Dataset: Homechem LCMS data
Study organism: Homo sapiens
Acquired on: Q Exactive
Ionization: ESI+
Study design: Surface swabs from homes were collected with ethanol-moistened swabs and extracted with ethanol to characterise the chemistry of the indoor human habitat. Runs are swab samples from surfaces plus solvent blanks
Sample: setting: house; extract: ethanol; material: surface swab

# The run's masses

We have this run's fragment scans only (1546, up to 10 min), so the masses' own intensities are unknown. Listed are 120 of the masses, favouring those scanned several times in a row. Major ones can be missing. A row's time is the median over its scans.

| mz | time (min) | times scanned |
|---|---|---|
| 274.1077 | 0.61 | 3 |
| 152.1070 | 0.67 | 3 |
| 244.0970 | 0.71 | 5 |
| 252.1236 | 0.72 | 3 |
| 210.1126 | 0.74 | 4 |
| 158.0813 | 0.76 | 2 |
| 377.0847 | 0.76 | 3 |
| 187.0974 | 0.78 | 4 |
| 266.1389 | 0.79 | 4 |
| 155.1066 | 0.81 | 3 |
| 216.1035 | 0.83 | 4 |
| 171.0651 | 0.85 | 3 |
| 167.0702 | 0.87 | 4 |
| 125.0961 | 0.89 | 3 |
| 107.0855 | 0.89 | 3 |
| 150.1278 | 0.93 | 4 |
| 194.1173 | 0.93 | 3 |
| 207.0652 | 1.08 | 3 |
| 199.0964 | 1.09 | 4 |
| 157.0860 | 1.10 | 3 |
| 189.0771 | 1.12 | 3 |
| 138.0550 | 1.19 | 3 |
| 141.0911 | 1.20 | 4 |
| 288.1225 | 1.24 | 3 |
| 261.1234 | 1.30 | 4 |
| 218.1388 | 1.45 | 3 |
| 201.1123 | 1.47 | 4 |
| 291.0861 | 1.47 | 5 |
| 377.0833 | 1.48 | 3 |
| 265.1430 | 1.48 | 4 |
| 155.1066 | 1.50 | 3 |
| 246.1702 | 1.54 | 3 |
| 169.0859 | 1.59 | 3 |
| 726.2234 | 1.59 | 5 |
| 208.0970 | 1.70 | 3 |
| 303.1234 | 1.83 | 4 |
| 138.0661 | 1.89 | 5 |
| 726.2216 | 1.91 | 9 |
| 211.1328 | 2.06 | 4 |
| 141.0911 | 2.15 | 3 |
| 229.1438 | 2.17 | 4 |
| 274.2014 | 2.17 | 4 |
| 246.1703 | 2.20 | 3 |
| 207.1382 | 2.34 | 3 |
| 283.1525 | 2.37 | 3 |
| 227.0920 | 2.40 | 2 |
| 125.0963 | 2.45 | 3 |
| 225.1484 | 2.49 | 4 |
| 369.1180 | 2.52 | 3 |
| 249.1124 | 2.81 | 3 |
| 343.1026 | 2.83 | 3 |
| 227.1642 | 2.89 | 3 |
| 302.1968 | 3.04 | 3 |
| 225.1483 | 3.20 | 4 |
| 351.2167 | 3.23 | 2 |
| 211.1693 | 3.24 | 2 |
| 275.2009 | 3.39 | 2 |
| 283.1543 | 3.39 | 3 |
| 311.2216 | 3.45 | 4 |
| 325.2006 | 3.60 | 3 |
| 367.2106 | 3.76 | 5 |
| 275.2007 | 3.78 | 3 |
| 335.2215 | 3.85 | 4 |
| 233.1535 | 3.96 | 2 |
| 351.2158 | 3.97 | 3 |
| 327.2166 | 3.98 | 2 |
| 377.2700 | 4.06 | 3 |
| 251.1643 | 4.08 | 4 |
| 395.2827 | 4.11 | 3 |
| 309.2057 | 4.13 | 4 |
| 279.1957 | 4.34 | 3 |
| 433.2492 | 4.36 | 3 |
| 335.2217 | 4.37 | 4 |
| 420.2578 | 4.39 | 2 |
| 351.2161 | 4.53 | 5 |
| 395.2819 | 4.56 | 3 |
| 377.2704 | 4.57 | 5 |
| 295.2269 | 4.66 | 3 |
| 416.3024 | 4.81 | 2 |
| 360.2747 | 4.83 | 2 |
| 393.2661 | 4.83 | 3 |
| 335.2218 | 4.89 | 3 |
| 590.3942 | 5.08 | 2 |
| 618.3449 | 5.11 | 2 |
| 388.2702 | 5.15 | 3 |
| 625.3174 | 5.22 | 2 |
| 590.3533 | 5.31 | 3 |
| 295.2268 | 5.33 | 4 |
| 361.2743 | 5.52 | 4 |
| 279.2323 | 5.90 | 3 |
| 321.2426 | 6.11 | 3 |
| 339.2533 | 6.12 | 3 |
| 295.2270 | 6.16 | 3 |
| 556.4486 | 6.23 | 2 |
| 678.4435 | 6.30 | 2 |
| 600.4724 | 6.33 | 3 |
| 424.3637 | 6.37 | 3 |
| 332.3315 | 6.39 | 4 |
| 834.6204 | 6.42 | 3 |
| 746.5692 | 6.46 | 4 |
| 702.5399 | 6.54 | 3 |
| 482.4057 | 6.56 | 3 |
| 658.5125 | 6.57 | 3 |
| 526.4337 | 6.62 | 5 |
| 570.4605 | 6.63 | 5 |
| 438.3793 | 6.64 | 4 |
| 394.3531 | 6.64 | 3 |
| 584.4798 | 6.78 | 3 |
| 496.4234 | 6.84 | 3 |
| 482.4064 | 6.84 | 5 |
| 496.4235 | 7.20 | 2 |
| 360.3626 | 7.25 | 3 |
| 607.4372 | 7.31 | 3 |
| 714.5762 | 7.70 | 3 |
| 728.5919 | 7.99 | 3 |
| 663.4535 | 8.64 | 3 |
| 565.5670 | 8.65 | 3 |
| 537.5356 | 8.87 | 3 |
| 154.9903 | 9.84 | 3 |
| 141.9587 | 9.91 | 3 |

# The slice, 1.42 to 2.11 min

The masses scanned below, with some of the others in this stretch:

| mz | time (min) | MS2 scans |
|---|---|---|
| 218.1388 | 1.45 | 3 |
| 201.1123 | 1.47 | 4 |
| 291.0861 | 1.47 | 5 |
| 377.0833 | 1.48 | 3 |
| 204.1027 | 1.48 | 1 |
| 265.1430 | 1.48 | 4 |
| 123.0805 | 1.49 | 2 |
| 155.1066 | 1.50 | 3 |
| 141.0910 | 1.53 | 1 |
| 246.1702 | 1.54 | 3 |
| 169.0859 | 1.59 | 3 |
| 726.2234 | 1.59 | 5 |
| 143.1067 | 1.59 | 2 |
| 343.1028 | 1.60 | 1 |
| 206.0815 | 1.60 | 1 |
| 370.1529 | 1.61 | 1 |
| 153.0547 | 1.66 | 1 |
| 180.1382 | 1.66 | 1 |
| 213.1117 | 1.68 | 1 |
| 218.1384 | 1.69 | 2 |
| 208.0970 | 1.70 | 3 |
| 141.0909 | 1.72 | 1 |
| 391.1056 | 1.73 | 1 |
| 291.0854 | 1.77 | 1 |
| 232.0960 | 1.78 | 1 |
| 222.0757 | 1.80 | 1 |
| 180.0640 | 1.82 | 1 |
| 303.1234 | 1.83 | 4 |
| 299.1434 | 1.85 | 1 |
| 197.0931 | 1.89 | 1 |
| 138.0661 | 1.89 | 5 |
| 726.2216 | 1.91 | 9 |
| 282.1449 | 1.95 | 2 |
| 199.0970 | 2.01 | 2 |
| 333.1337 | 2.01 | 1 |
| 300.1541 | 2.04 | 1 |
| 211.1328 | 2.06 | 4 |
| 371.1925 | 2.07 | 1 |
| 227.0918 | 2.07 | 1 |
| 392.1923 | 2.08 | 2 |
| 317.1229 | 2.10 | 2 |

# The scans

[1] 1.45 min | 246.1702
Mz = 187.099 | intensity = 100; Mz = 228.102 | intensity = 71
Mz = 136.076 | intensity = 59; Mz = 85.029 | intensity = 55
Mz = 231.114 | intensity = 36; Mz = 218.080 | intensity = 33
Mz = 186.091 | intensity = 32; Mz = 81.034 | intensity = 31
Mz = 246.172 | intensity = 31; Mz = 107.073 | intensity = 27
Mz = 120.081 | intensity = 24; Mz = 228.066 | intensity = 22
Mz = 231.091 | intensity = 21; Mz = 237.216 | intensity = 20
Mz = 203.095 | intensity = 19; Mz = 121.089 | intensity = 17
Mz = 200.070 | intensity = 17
Best ion formula, uncertain: C12H24NO4+.

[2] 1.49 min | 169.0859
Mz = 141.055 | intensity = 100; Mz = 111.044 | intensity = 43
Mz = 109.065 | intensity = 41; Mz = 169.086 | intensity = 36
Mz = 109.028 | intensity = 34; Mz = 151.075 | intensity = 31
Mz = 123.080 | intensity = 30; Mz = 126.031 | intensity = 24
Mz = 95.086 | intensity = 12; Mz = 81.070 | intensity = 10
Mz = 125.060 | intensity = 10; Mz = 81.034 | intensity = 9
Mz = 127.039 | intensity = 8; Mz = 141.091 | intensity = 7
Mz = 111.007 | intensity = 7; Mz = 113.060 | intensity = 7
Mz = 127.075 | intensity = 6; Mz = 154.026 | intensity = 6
Composition C9H13O3+; not identified further.
Peaks:
  81.034 C5H5O+
  81.070 C6H9+
  95.086 C7H11+
  109.028 C6H5O2+
  109.065 C7H9O+
  111.007 C5H3O3+
  111.044 C6H7O2+
  113.060 C6H9O2+
  123.080 C8H11O+
  125.060 C7H9O2+
  126.031 C6H6O3+•
  127.039 C6H7O3+
  127.075 C7H11O2+
  141.055 C7H9O3+
  141.091 C8H13O2+
  151.075 C9H11O2+
  169.086 C9H13O3+ (precursor)

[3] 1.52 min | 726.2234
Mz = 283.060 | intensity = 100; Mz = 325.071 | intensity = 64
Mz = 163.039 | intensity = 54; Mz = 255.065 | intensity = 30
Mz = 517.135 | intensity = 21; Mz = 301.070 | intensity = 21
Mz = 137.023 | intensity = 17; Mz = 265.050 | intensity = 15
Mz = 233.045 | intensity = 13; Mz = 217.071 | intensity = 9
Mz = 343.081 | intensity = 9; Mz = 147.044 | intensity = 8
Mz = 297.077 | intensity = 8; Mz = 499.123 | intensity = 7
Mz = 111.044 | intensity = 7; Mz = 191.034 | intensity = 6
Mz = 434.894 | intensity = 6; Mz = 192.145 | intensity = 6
Best ion formula, uncertain: C32H40NO18+.
Peaks:
  111.044 C6H7O2+
  137.023 C7H5O3+
  147.044 C9H7O2+
  163.039 C9H7O3+
  191.034 C10H7O4+
  217.071 C9H13O6+
  233.045 C12H9O5+
  255.065 C15H11O4+
  265.050 C16H9O4+
  283.060 C16H11O5+
  301.070 C16H13O6+
  325.071 C18H13O6+
  343.081 C18H15O7+
  499.123 C25H23O11+
  517.135 C25H25O12+

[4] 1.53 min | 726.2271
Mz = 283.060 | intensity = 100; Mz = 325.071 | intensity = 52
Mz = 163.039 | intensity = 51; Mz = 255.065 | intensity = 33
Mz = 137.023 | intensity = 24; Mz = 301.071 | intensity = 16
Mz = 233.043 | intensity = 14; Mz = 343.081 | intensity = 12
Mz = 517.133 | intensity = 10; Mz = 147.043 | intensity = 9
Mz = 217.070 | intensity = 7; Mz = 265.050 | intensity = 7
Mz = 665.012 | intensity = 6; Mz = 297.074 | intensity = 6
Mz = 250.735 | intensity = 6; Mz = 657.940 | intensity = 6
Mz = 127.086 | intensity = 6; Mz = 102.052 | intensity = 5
Best ion formula, uncertain: C32H40NO18+.
Peaks:
  137.023 C7H5O3+
  147.043 C9H7O2+
  163.039 C9H7O3+
  217.070 C9H13O6+
  255.065 C15H11O4+
  265.050 C16H9O4+
  283.060 C16H11O5+
  301.071 C16H13O6+
  325.071 C18H13O6+
  343.081 C18H15O7+
  517.133 C25H25O12+

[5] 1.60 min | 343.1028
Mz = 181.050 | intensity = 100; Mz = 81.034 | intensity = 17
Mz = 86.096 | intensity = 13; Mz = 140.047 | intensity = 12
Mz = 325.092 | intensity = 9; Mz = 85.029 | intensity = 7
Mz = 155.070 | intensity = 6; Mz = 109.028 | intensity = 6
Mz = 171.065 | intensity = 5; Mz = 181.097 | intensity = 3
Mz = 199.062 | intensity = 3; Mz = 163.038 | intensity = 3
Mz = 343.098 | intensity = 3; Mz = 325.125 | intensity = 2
Losses from the precursor: C6H10O5 to 181.050. Low-mass fragments fit 155.070 C8H11O3+, 109.028 C6H5O2+, 86.096 C5H12N+, 85.029 C4H5O2+, 81.034 C5H5O+. Tentative formulas, best first: C16H15N4O5+ 0.14. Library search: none.

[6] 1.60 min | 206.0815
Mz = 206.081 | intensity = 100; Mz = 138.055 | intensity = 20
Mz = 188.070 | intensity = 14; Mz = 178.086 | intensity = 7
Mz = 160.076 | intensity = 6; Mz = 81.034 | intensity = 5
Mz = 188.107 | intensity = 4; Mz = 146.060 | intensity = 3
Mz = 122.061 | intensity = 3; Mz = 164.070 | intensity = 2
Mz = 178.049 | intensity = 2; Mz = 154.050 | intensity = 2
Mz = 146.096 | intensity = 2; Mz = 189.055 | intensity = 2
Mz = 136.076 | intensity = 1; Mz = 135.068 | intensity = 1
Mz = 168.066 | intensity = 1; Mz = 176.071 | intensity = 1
Composition C11H12NO3+; not identified further.
Peaks:
  81.034 C5H5O+
  122.061 C7H8NO+
  136.076 C8H10NO+
  138.055 C7H8NO2+
  146.060 C9H8NO+
  154.050 C7H8NO3+
  160.076 C10H10NO+
  164.070 C9H10NO2+
  168.066 C8H10NO3+
  176.071 C10H10NO2+
  178.049 C9H8NO3+
  178.086 C10H12NO2+
  188.070 C11H10NO2+
  189.055 C11H9O3+
  206.081 C11H12NO3+ (precursor)

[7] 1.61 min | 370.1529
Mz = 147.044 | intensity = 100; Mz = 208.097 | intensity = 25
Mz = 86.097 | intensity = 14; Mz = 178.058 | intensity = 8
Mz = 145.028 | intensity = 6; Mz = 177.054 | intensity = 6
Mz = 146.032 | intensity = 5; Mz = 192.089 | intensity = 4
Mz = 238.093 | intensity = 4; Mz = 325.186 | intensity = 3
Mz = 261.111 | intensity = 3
Low-mass fragments fit 86.097 C5H12N+. Tentative formulas, best first: C21H21N3NaO2+ 0.08. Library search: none.

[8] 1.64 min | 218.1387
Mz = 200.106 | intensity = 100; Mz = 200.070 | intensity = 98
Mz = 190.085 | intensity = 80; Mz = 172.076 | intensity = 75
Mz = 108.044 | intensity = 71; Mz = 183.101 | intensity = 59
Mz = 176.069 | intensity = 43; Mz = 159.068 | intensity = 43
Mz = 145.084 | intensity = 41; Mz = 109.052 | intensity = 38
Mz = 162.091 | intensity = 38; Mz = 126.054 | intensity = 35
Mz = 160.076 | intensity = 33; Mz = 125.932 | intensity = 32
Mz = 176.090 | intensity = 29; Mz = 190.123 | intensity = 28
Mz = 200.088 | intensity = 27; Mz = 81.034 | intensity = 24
Best ion formula, uncertain: C10H20NO4+. This scan alone may not settle the call.

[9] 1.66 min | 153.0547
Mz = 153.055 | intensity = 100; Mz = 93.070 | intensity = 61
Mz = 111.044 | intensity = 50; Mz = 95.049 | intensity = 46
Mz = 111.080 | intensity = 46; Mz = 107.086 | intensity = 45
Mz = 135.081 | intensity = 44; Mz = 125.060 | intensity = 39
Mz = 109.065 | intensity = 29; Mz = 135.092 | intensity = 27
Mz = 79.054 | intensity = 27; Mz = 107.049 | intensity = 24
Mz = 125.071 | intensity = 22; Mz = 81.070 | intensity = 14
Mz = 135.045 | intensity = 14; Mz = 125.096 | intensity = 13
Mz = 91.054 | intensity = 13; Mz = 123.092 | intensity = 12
Composition C8H9O3+; not identified further.
Peaks:
  79.054 C6H7+
  81.070 C6H9+
  91.054 C7H7+
  95.049 C6H7O+
  107.049 C7H7O+
  109.065 C7H9O+
  111.044 C6H7O2+
  125.060 C7H9O2+
  135.045 C8H7O2+
  153.055 C8H9O3+ (precursor)

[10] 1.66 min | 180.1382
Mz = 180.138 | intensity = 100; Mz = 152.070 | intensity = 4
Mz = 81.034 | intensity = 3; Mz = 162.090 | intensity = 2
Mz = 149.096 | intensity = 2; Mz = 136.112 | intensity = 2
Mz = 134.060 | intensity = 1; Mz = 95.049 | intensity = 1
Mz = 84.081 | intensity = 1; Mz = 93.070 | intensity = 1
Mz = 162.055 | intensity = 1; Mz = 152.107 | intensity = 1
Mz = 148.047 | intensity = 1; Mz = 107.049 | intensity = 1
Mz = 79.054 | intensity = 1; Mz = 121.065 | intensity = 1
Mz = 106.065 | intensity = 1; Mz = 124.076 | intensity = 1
Best ion formula, uncertain: C11H18NO+.
Peaks:
  79.054 C6H7+
  81.034 C5H5O+
  84.081 C5H10N+
  93.070 C7H9+
  95.049 C6H7O+
  106.065 C7H8N+
  107.049 C7H7O+
  121.065 C8H9O+
  124.076 C7H10NO+
  136.112 C9H14N+
  149.096 C10H13O+
  152.107 C9H14NO+
  180.138 C11H18NO+ (precursor)

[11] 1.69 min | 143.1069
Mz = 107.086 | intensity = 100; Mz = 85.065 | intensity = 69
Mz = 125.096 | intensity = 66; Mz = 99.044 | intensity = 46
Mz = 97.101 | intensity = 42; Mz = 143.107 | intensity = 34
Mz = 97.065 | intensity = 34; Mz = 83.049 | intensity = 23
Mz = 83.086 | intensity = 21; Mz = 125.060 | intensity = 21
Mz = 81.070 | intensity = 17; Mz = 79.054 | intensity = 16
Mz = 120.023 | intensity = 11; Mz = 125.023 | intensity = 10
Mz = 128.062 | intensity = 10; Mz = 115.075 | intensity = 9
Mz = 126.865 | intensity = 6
Likely formula C8H14O2 ([M+H]+, ion C8H15O2+).
Peaks:
  79.054 C6H7+
  81.070 C6H9+
  83.049 C5H7O+
  83.086 C6H11+
  85.065 C5H9O+
  97.065 C6H9O+
  97.101 C7H13+
  99.044 C5H7O2+
  107.086 C8H11+
  115.075 C6H11O2+
  125.096 C8H13O+
  143.107 C8H15O2+ (precursor)

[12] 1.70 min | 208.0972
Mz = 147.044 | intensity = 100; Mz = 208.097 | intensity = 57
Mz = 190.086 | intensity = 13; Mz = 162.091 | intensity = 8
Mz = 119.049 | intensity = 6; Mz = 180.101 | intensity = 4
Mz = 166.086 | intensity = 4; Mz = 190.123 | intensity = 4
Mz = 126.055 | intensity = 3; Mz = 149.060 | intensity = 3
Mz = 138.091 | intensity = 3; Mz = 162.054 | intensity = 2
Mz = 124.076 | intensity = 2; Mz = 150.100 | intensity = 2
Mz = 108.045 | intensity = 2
Likely formula C11H13NO3 ([M+H]+, ion C11H14NO3+). Likely class: Cinnamic acids and derivatives.
Peaks:
  119.049 C8H7O+
  147.044 C9H7O2+
  162.091 C10H12NO+
  166.086 C9H12NO2+
  180.101 C10H14NO2+
  190.086 C11H12NO2+
  208.097 C11H14NO3+ (precursor)
Candidates for C11H13NO3 [M+H]+, with the chance of each:
  NCCOC(=O)C=Cc1ccc(O)cc1 0.27
  N-(2-hydroxyethyl)-3-(4-hydroxyphenyl)prop-2-enamide, O=C(C=Cc1ccc(O)cc1)NCCO 0.09
  not listed 0.64

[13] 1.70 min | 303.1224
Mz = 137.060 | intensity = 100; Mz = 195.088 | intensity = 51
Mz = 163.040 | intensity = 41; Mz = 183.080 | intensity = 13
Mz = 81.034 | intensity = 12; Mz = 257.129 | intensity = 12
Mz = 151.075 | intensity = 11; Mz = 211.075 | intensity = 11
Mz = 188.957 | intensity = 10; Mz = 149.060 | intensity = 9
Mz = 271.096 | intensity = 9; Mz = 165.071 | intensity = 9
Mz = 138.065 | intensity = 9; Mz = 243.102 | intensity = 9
Best ion formula, uncertain: C17H19O5+.
Peaks:
  81.034 C5H5O+
  137.060 C8H9O2+
  149.060 C9H9O2+
  151.075 C9H11O2+
  163.040 C9H7O3+
  165.071 C13H9+
  183.080 C13H11O+
  211.075 C14H11O2+
  243.102 C15H15O3+
  271.096 C16H15O4+

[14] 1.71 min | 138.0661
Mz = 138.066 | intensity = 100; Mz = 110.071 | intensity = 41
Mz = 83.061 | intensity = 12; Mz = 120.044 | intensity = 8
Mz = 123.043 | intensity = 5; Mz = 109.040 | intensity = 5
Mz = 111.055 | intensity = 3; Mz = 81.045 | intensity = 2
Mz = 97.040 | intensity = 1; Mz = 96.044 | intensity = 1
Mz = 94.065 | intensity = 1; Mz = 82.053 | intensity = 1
Composition C6H8N3O+; not identified further.
Peaks:
  83.061 C4H7N2+
  109.040 C5H5N2O+
  110.071 C5H8N3+
  111.055 C5H7N2O+
  123.043 C5H5N3O+•
  138.066 C6H8N3O+ (precursor)

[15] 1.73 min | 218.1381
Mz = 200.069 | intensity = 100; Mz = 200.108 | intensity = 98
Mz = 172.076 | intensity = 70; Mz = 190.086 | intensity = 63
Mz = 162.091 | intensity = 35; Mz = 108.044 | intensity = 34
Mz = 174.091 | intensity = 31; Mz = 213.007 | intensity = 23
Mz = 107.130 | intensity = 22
Best ion formula, uncertain: C10H20NO4+. This scan alone may not settle the call.

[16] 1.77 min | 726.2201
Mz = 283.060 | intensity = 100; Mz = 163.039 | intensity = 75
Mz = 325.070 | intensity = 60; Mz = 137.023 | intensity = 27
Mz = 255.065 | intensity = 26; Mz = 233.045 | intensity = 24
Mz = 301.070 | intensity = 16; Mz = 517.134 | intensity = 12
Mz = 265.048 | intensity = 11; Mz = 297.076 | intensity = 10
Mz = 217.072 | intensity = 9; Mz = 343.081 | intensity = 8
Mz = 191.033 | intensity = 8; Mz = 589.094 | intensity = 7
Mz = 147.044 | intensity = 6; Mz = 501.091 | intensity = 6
Best ion formula, uncertain: C32H40NO18+.
Peaks:
  137.023 C7H5O3+
  147.044 C9H7O2+
  163.039 C9H7O3+
  191.033 C10H7O4+
  217.072 C9H13O6+
  233.045 C12H9O5+
  255.065 C15H11O4+
  283.060 C16H11O5+
  297.076 C17H13O5+
  301.070 C16H13O6+
  325.070 C18H13O6+
  343.081 C18H15O7+
  517.134 C25H25O12+

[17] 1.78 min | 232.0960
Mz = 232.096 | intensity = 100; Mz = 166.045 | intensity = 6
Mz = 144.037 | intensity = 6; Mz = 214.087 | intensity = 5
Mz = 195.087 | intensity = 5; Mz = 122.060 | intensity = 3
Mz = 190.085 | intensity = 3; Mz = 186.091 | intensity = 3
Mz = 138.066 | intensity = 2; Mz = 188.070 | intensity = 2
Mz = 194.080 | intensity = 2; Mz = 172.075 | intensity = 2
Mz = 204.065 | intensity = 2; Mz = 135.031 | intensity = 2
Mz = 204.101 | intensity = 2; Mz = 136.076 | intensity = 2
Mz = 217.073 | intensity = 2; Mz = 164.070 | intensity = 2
Best ion formula, uncertain: C13H14NO3+. The call may need more than this one scan.

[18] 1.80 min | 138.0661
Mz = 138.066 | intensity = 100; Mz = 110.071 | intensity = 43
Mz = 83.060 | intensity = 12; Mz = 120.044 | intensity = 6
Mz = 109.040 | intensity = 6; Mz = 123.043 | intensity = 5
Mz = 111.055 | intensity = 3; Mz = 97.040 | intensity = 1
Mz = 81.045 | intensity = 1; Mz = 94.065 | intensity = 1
Likely formula C6H7N3O ([M+H]+, ion C6H8N3O+).
Peaks:
  83.060 C4H7N2+
  109.040 C5H5N2O+
  110.071 C5H8N3+
  111.055 C5H7N2O+
  123.043 C5H5N3O+•
  138.066 C6H8N3O+ (precursor)

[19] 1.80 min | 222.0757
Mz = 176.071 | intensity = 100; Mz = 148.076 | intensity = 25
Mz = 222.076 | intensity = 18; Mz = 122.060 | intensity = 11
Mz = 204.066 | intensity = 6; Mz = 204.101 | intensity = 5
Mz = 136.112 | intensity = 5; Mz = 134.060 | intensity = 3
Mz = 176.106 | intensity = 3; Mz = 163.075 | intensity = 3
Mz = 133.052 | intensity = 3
Likely formula C11H11NO4 ([M+H]+, ion C11H12NO4+).
Peaks:
  122.060 C7H8NO+
  148.076 C9H10NO+
  176.071 C10H10NO2+
  204.066 C11H10NO3+
  222.076 C11H12NO4+ (precursor)

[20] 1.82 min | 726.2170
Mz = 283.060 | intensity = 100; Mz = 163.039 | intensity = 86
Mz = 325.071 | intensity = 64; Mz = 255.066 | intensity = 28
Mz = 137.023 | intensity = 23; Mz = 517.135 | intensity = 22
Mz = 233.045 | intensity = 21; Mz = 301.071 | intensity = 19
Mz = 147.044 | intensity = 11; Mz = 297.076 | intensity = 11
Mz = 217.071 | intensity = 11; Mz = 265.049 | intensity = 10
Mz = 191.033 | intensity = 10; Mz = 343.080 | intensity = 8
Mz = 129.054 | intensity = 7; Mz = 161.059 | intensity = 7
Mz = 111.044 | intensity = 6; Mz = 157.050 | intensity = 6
Low-mass fragments fit 157.050 C7H9O4+. Tentative formulas, best first: C39H36NO13+ 0.08. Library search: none.

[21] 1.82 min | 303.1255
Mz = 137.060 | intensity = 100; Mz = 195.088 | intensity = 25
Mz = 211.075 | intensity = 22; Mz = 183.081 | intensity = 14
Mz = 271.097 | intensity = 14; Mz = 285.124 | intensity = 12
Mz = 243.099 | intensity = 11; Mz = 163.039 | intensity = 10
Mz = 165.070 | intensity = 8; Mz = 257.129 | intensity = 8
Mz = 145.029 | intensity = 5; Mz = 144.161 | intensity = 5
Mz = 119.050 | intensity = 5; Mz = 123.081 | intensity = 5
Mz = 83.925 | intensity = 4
Tentative formulas, best first: C17H20ClN2O+ 0.35. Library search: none.

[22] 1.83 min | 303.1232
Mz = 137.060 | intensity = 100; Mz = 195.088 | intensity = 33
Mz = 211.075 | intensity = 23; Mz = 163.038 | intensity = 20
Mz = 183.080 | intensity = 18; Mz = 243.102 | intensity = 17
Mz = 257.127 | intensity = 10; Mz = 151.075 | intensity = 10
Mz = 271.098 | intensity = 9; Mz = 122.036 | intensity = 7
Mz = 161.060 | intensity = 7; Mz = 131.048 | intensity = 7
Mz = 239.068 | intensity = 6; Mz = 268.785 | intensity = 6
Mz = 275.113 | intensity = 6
Best ion formula, uncertain: C17H19O5+.
Peaks:
  137.060 C8H9O2+
  151.075 C9H11O2+
  161.060 C10H9O2+
  163.038 C9H7O3+
  183.080 C13H11O+
  211.075 C14H11O2+
  243.102 C15H15O3+

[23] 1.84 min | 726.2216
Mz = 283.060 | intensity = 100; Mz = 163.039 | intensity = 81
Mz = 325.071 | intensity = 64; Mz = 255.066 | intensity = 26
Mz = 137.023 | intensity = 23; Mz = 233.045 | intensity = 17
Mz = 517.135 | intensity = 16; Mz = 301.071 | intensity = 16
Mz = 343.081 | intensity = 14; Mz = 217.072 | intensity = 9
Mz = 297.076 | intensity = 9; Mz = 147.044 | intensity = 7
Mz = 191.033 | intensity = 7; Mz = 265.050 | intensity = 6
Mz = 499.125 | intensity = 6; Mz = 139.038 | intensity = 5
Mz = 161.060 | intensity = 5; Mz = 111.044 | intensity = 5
Best ion formula, uncertain: C32H40NO18+.
Peaks:
  111.044 C6H7O2+
  137.023 C7H5O3+
  139.038 C7H7O3+
  147.044 C9H7O2+
  161.060 C10H9O2+
  163.039 C9H7O3+
  191.033 C10H7O4+
  217.072 C9H13O6+
  233.045 C12H9O5+
  255.066 C15H11O4+
  265.050 C16H9O4+
  283.060 C16H11O5+
  297.076 C17H13O5+
  301.071 C16H13O6+
  325.071 C18H13O6+
  343.081 C18H15O7+
  499.125 C25H23O11+
  517.135 C25H25O12+

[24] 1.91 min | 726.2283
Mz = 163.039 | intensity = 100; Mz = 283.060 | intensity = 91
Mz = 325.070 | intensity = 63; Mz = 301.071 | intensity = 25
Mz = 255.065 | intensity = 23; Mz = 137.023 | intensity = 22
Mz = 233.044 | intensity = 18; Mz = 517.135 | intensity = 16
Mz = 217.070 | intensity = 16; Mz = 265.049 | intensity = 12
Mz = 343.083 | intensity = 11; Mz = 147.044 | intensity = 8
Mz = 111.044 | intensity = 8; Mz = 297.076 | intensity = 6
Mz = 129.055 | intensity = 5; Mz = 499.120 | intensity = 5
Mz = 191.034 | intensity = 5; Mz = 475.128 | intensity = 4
Best ion formula, uncertain: C32H40NO18+.
Peaks:
  111.044 C6H7O2+
  129.055 C6H9O3+
  137.023 C7H5O3+
  147.044 C9H7O2+
  163.039 C9H7O3+
  191.034 C10H7O4+
  217.070 C9H13O6+
  233.044 C12H9O5+
  255.065 C15H11O4+
  265.049 C16H9O4+
  283.060 C16H11O5+
  297.076 C17H13O5+
  301.071 C16H13O6+
  325.070 C18H13O6+
  343.083 C21H13NO4+•
  475.128 C16H27O16+
  517.135 C25H25O12+

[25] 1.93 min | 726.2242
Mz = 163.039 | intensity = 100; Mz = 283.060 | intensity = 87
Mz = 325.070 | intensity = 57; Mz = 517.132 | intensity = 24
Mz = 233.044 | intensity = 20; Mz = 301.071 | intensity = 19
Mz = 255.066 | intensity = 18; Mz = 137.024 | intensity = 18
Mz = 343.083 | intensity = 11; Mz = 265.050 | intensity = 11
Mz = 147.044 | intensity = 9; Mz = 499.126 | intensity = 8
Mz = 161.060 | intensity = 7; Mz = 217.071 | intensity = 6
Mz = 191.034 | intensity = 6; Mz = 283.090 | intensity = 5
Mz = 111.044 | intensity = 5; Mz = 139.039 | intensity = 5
Best ion formula, uncertain: C32H40NO18+.
Peaks:
  111.044 C6H7O2+
  137.024 C7H5O3+
  139.039 C7H7O3+
  147.044 C9H7O2+
  161.060 C10H9O2+
  163.039 C9H7O3+
  191.034 C10H7O4+
  217.071 C9H13O6+
  233.044 C12H9O5+
  255.066 C15H11O4+
  265.050 C16H9O4+
  283.060 C16H11O5+
  301.071 C16H13O6+
  325.070 C18H13O6+
  343.083 C21H13NO4+•
  517.132 C25H25O12+

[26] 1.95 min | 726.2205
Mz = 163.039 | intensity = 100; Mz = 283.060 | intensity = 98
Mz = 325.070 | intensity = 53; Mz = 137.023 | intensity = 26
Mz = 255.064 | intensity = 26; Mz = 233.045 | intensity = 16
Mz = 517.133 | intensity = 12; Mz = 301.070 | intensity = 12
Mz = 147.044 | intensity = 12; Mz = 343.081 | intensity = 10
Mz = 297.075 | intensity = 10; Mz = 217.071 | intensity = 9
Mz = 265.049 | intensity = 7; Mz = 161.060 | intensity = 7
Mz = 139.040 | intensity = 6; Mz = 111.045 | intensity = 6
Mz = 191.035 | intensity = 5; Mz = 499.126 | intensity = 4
Best ion formula, uncertain: C32H40NO18+.
Peaks:
  111.045 C6H7O2+
  137.023 C7H5O3+
  139.040 C7H7O3+
  147.044 C9H7O2+
  161.060 C10H9O2+
  163.039 C9H7O3+
  191.035 C10H7O4+
  217.071 C9H13O6+
  233.045 C12H9O5+
  255.064 C15H11O4+
  265.049 C16H9O4+
  283.060 C16H11O5+
  297.075 C17H13O5+
  301.070 C16H13O6+
  325.070 C18H13O6+
  343.081 C18H15O7+
  517.133 C25H25O12+

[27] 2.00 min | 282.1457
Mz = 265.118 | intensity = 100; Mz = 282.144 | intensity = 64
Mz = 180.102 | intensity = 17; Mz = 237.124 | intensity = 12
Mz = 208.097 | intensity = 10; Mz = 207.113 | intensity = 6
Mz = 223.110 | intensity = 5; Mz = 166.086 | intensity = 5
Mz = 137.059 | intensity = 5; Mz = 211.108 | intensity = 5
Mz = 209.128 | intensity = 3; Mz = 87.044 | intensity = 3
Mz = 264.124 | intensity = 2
Composition C13H20N3O4+; not identified further.
Peaks:
  137.059 C8H9O2+
  166.086 C9H12NO2+
  180.102 C10H14NO2+
  207.113 C11H15N2O2+
  208.097 C11H14NO3+
  211.108 C10H15N2O3+
  237.124 C12H17N2O3+
  265.118 C13H17N2O4+
  282.144 C13H20N3O4+ (precursor)

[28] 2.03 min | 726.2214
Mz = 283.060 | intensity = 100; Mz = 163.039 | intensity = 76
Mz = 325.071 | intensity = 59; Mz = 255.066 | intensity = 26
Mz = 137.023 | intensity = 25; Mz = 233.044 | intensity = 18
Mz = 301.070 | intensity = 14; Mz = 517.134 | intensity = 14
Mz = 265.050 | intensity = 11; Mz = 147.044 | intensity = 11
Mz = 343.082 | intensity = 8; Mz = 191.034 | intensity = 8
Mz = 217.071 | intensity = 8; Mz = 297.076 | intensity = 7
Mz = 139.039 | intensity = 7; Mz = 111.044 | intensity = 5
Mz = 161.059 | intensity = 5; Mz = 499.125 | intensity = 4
Best ion formula, uncertain: C32H40NO18+.
Peaks:
  111.044 C6H7O2+
  137.023 C7H5O3+
  139.039 C7H7O3+
  147.044 C9H7O2+
  161.059 C10H9O2+
  163.039 C9H7O3+
  191.034 C10H7O4+
  217.071 C9H13O6+
  233.044 C12H9O5+
  255.066 C15H11O4+
  265.050 C16H9O4+
  283.060 C16H11O5+
  297.076 C17H13O5+
  301.070 C16H13O6+
  325.071 C18H13O6+
  343.082 C18H15O7+
  499.125 C25H23O11+
  517.134 C25H25O12+

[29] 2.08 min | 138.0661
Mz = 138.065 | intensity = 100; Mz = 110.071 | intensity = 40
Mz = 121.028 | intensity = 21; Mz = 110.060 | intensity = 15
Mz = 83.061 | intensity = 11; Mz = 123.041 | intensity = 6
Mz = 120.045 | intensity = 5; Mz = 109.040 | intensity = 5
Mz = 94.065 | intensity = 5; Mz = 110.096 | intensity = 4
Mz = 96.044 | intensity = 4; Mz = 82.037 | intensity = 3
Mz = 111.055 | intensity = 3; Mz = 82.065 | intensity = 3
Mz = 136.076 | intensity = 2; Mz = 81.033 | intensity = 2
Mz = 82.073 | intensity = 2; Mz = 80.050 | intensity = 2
Likely formula C6H7N3O ([M+H]+, ion C6H8N3O+).

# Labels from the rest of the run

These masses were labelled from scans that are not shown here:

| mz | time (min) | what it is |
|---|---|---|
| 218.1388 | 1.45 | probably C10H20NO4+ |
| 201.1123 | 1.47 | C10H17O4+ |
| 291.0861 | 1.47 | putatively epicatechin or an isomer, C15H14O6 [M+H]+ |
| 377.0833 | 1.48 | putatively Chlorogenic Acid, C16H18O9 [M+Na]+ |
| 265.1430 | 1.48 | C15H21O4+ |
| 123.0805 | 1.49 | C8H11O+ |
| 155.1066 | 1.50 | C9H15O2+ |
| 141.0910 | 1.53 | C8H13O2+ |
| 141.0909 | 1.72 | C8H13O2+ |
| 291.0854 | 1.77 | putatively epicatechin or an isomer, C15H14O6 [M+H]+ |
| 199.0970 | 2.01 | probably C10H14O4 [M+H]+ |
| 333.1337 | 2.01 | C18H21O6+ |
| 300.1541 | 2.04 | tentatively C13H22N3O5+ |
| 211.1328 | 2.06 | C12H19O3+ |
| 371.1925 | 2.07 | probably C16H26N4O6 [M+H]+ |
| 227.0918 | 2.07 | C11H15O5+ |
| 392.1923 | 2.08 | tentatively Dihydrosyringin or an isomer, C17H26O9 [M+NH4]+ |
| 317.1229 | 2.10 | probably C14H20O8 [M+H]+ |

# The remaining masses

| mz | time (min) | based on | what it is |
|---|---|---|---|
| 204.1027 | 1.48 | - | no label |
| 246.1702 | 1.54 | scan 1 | tentatively C12H24NO4+ |
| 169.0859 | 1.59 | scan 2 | C9H13O3+ |
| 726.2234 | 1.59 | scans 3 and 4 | tentatively C32H40NO18+ |
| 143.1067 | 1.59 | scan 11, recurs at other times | probably C8H14O2 [M+H]+ (perhaps background, or a peak's tail) |
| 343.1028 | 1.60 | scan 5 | no label |
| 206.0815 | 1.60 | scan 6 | C11H12NO3+ |
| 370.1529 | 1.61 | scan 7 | no label |
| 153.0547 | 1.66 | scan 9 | C8H9O3+ |
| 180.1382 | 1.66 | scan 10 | tentatively C11H18NO+ |
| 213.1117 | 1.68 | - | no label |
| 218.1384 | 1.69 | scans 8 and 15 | tentatively C10H20NO4+ |
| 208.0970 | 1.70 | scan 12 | probably C11H13NO3 [M+H]+ |
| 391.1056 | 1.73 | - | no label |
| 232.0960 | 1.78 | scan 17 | tentatively C13H14NO3+ |
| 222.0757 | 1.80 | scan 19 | probably C11H11NO4 [M+H]+ |
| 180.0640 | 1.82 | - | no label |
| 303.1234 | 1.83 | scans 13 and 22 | tentatively C17H19O5+ |
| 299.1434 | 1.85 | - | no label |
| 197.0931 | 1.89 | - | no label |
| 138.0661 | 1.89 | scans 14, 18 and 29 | probably C6H7N3O [M+H]+ |
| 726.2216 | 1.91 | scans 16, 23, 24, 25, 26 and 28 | tentatively C32H40NO18+ |
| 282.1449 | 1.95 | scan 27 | C13H20N3O4+ |